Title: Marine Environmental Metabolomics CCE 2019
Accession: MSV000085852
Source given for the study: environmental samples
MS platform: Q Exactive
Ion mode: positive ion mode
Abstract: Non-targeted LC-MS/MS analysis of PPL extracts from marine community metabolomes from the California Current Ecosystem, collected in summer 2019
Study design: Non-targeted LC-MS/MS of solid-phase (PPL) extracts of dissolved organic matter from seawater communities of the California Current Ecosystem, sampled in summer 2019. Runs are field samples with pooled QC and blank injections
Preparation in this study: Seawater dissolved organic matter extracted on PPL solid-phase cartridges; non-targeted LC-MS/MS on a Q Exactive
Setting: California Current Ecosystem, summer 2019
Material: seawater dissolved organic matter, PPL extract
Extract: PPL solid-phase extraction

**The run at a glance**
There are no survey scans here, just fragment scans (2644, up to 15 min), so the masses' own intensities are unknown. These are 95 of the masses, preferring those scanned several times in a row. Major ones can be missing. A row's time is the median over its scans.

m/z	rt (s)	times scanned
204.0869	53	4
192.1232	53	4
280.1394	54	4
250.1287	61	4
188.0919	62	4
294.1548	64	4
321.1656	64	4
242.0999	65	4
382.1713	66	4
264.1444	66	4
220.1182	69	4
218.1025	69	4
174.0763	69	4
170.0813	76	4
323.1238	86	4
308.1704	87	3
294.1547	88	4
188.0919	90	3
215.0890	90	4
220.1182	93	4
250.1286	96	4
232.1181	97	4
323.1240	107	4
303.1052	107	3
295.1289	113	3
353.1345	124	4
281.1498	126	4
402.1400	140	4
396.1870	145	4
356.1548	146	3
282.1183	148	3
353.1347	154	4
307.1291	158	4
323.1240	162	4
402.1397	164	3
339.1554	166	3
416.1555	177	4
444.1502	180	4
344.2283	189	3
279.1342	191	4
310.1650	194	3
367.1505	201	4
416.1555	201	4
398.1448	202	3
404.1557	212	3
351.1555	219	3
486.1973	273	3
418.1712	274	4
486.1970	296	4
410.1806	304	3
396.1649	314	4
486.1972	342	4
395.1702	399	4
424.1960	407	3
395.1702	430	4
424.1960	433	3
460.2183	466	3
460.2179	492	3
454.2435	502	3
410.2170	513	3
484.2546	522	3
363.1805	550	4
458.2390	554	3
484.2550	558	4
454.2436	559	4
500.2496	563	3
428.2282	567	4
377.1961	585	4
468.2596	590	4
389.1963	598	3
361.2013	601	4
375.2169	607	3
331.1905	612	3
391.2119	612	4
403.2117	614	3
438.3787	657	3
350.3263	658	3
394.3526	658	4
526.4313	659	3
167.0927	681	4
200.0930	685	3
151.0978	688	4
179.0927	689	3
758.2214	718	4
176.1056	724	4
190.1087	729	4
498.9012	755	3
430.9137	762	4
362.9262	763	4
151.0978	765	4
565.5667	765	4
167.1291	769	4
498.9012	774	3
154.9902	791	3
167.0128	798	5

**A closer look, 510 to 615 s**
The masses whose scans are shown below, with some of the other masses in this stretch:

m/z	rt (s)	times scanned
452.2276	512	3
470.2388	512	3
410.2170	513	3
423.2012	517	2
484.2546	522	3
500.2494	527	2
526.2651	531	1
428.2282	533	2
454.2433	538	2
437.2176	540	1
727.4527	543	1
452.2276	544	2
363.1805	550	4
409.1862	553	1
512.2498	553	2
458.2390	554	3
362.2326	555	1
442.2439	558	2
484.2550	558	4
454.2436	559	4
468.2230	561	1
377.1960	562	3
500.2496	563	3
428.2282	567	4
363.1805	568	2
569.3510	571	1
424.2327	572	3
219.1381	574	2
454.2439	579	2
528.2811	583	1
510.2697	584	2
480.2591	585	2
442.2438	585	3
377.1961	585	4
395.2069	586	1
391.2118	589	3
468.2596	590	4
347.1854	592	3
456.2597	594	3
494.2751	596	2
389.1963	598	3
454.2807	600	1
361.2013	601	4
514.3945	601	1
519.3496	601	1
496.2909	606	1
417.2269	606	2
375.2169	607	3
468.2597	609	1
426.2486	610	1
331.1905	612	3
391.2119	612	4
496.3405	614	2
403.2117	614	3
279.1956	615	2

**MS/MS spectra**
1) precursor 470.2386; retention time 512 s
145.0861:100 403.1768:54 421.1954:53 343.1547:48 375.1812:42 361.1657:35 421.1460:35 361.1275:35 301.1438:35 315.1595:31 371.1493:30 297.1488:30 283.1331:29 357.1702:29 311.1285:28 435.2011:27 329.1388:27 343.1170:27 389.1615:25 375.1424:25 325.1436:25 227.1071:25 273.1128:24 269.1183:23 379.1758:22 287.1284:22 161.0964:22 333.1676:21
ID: Ion C23H36NO9+, likely [M+NH4]+ of C23H32O9; structure open. Estimated probability 0.97.

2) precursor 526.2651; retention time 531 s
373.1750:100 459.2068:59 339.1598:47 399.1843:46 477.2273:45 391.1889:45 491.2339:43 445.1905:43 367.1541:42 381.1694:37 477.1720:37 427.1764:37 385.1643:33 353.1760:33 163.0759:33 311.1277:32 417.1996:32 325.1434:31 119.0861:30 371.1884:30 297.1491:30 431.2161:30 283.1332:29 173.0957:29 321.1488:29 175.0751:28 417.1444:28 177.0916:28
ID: Composition C26H40NO10+; not identified further. This scan alone may not settle the call.

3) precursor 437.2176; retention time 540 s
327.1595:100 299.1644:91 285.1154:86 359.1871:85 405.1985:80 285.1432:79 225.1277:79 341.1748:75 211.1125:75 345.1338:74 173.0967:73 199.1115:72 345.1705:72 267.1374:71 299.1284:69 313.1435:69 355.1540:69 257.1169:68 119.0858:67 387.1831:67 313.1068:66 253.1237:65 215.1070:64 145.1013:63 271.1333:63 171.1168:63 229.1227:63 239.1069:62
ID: Tentative composition C23H33O8+. Estimated probability 0.56.

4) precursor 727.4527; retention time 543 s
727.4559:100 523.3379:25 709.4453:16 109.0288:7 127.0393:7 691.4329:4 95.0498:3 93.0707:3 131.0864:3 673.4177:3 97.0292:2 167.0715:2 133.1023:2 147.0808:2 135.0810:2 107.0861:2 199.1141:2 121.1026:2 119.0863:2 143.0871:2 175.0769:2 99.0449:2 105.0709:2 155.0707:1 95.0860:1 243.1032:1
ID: Fragment formulas: 709.4453 C50H58FO2+, 691.4329 C50H56FO+, 167.0715 C9H11O3+, 147.0808 C10H11O+, 127.0393 C6H7O3+, 109.0288 C6H5O2+. Formula only (level 4): C50H59FO3, [M+H]+.

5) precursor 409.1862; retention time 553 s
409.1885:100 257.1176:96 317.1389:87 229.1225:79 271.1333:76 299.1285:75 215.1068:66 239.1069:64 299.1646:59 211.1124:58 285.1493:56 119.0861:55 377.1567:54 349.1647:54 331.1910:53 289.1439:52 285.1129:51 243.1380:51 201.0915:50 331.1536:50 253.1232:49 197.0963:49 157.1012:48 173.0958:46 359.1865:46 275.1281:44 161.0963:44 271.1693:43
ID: Fragment formulas: 317.1389 C18H21O5+, 257.1176 C16H17O3+. Ion C21H29O8+, likely [M+H]+ of C21H28O8; structure open. Estimated probability 0.89.

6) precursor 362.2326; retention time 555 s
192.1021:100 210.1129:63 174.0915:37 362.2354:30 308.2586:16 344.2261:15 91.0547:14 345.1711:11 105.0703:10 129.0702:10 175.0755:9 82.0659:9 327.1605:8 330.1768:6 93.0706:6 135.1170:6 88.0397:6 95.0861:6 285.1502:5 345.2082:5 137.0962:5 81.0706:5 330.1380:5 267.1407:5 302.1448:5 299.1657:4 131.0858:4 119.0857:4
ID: Composition C21H32NO4+; not identified further. Estimated probability 1.00.

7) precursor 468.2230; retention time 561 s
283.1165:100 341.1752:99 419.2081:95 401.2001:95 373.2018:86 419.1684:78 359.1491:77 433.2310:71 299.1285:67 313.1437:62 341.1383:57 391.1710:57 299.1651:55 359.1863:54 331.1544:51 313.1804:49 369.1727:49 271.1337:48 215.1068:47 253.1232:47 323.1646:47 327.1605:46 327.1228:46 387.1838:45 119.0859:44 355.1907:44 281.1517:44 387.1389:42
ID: Composition C23H34NO9+; not identified further. Another ion of the same compound would help confirm this. Estimated probability 0.93.

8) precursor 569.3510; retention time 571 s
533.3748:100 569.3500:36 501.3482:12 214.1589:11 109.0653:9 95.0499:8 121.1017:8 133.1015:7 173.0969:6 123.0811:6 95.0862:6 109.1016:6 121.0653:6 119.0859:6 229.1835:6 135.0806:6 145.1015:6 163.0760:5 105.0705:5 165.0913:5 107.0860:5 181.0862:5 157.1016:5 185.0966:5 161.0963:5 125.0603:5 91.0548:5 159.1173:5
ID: Neutral losses: HCl to 533.3748. Small ions: 133.1015 C10H13+, 123.0811 C8H11O+, 121.1017 C9H13+, 109.0653 C7H9O+, 95.0499 C6H7O+.

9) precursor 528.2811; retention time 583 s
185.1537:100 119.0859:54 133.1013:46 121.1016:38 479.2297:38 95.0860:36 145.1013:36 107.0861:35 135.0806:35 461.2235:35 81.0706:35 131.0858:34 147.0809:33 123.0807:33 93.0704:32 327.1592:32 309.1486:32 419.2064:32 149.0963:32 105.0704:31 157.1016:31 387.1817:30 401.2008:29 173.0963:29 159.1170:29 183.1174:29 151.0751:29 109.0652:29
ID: Assigned ions: 185.1537 C11H21O2+, 119.0859 C9H11+. Tentative composition C26H42NO10+. Estimated probability 0.57.

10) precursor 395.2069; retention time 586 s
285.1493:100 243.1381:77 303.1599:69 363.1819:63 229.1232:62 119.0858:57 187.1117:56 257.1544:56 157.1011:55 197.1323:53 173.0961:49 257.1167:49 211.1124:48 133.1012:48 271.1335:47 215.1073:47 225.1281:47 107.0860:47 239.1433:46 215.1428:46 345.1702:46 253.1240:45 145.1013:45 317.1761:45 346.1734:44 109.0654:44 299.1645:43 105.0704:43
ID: Assigned product ions: 285.1493 C18H21O3+, 243.1381 C16H19O2+. Ion C21H31O7+, likely [M+H]+ of C21H30O7; structure open. Estimated probability 0.74.

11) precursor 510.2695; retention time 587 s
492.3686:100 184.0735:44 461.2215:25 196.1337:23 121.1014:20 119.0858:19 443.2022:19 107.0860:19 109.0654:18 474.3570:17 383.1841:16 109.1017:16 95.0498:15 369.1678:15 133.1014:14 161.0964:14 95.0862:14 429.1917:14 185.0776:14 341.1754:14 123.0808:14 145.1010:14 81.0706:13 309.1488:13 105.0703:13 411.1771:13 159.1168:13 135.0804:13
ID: Small ions: 121.1014 C9H13+, 119.0858 C9H11+, 109.1017 C8H13+, 109.0654 C7H9O+, 107.0860 C8H11+.

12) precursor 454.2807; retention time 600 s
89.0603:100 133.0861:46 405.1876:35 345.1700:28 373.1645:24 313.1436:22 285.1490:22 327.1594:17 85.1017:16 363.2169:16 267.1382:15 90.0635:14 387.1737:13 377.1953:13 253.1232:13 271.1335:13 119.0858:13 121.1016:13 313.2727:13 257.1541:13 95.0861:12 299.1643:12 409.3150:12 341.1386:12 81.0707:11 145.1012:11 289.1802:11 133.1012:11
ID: Fragment formulas: 363.2169 C21H31O5+, 119.0858 C9H11+, 85.1017 C6H13+. Ion C24H40NO7+, likely [M+NH4]+ of C24H36O7; structure open.

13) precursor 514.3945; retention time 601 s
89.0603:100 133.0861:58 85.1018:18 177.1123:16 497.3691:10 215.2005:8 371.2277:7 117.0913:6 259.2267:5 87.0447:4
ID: Fragment formulas: 133.0861 C6H13O3+, 89.0603 C4H9O2+, 85.1018 C6H13+. Tentatively CCCCCCCCCOCCOCCOCCOCCOCCOCCOCCOCCO (C25H52O9, [M+NH4]+). Estimated probability 0.65. Likely class: Organooxygen compounds.
Structure candidates for C25H52O9 [M+NH4]+, most likely first: CCCCCCCCCOCCOCCOCCOCCOCCOCCOCCOCCO: 65% | none of these: 35%

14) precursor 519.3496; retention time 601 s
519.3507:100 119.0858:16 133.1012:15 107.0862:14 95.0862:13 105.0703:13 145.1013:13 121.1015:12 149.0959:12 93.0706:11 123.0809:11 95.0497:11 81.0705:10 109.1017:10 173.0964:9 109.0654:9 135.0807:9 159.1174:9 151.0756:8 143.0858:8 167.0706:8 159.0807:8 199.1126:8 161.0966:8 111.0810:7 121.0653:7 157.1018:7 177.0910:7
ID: Appears at about the same time as scan 13, and the two masses fit one molecule, C25H52O9, as [M+NH4]+ there and [M+Na]+ here. Tentatively CCCCCCCCCOCCOCCOCCOCCOCCOCCOCCOCCO (C25H52O9, [M+Na]+). Another ion of the same compound would help confirm this. Estimated probability 0.59.

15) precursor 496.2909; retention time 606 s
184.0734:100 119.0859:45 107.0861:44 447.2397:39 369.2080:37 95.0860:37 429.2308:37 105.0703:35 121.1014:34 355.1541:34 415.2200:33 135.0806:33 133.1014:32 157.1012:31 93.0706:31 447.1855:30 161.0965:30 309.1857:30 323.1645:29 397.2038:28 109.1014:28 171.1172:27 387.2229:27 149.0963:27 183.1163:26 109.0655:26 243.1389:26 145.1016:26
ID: Small ions: 121.1014 C9H13+, 119.0859 C9H11+, 107.0861 C8H11+, 105.0703 C8H9+, 95.0860 C7H11+.

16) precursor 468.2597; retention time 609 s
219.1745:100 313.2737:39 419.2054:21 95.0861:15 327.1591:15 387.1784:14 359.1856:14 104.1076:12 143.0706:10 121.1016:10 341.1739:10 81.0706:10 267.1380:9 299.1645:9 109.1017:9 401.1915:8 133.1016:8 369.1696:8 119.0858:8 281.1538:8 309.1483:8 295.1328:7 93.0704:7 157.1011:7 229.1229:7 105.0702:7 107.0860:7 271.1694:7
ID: Fragment formulas: 219.1745 C15H23O+, 95.0861 C7H11+. Ion C24H38NO8+, likely [M+NH4]+ of C24H34O8; structure open. Estimated probability 0.97.

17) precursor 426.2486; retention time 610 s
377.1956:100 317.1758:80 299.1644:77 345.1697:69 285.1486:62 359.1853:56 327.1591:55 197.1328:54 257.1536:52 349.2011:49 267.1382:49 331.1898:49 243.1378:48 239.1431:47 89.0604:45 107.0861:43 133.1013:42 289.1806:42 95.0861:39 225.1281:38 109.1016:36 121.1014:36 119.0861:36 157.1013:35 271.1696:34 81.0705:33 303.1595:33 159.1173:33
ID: Fragment formulas: 345.1697 C20H25O5+, 317.1758 C19H25O4+, 299.1644 C19H23O3+. Ion C22H36NO7+, likely [M+NH4]+ of C22H32O7; structure open. Estimated probability 0.98.

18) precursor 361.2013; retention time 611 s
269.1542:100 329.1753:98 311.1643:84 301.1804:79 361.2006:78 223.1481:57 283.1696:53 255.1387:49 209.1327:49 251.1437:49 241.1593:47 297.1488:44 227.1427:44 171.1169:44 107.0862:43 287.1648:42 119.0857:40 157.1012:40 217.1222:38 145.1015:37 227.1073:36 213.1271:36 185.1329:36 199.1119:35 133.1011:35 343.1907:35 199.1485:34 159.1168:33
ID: Assigned product ions: 329.1753 C20H25O4+, 269.1542 C18H21O2+. Composition C21H29O5+; not identified further. Estimated probability 1.00.

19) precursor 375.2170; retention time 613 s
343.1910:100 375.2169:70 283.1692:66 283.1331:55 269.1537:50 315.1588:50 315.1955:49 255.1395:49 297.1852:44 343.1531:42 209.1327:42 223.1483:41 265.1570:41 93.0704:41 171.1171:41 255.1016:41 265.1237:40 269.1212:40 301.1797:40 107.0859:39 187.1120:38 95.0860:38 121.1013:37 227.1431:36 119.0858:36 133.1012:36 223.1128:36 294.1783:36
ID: Fragments: 343.1910 C21H27O4+, 315.1955 C20H27O3+, 283.1692 C19H23O2+, 269.1537 C18H21O2+. Composition C22H31O5+; not identified further. Estimated probability 1.00.

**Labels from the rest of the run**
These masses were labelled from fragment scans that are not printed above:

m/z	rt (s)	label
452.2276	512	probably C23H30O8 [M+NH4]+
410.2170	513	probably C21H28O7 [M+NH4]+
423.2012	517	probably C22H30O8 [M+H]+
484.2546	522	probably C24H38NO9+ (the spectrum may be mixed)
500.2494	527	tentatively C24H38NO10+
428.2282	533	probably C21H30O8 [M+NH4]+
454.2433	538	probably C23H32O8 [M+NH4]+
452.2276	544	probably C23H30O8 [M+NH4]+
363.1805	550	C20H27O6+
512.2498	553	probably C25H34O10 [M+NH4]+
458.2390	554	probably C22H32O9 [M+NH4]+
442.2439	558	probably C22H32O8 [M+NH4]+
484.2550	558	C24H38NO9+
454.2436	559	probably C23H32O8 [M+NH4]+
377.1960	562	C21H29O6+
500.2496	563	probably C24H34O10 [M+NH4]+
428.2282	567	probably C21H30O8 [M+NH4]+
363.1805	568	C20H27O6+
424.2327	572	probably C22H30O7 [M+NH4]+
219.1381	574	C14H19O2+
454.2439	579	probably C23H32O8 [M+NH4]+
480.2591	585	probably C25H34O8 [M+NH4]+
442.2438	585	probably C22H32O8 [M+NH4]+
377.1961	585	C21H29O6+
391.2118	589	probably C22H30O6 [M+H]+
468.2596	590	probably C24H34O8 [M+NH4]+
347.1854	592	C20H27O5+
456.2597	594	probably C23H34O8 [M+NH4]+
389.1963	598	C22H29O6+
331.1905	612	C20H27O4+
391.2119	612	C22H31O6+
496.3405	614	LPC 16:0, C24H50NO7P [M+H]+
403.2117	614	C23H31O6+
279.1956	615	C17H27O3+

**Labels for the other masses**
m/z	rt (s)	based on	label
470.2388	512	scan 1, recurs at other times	probably C23H32O9 [M+NH4]+ (perhaps background, or a peak's tail)
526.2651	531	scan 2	probably C26H40NO10+
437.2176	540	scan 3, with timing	probably [M+H]+ of the molecule that gives 454.2433 (C23H32O8)
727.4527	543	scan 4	probably C50H59FO3 [M+H]+
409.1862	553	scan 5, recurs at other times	probably C21H28O8 [M+H]+ (perhaps background, or a peak's tail)
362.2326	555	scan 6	C21H32NO4+
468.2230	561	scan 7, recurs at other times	probably C23H34NO9+ (perhaps background, or a peak's tail)
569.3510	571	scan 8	not assigned
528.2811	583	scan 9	tentatively C26H42NO10+
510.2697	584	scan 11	not assigned
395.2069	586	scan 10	probably C21H30O7 [M+H]+
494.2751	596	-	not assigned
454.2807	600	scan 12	probably C24H36O7 [M+NH4]+
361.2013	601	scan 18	C21H29O5+
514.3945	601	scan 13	tentatively CCCCCCCCCOCCOCCOCCOCCOCCOCCOCCOCCO, C25H52O9 [M+NH4]+, usually a lab contaminant
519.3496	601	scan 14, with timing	probably [M+Na]+ of the molecule that gives 514.3945 (tentatively CCCCCCCCCOCCOCCOCCOCCOCCOCCOCCOCCO), usually a lab contaminant
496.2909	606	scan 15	not assigned
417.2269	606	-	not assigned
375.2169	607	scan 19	C22H31O5+
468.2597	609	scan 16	probably C24H34O8 [M+NH4]+
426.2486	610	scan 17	probably C22H32O7 [M+NH4]+

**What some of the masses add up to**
- At 538 s, 2 masses probably come from one molecule, C23H32O8: 454.2433 [M+NH4]+ and 437.2176 [M+H]+.
- At 601 s, 2 masses probably come from one molecule, tentatively CCCCCCCCCOCCOCCOCCOCCOCCOCCOCCOCCO (C25H52O9), usually a lab contaminant: 514.3945 [M+NH4]+ and 519.3496 [M+Na]+.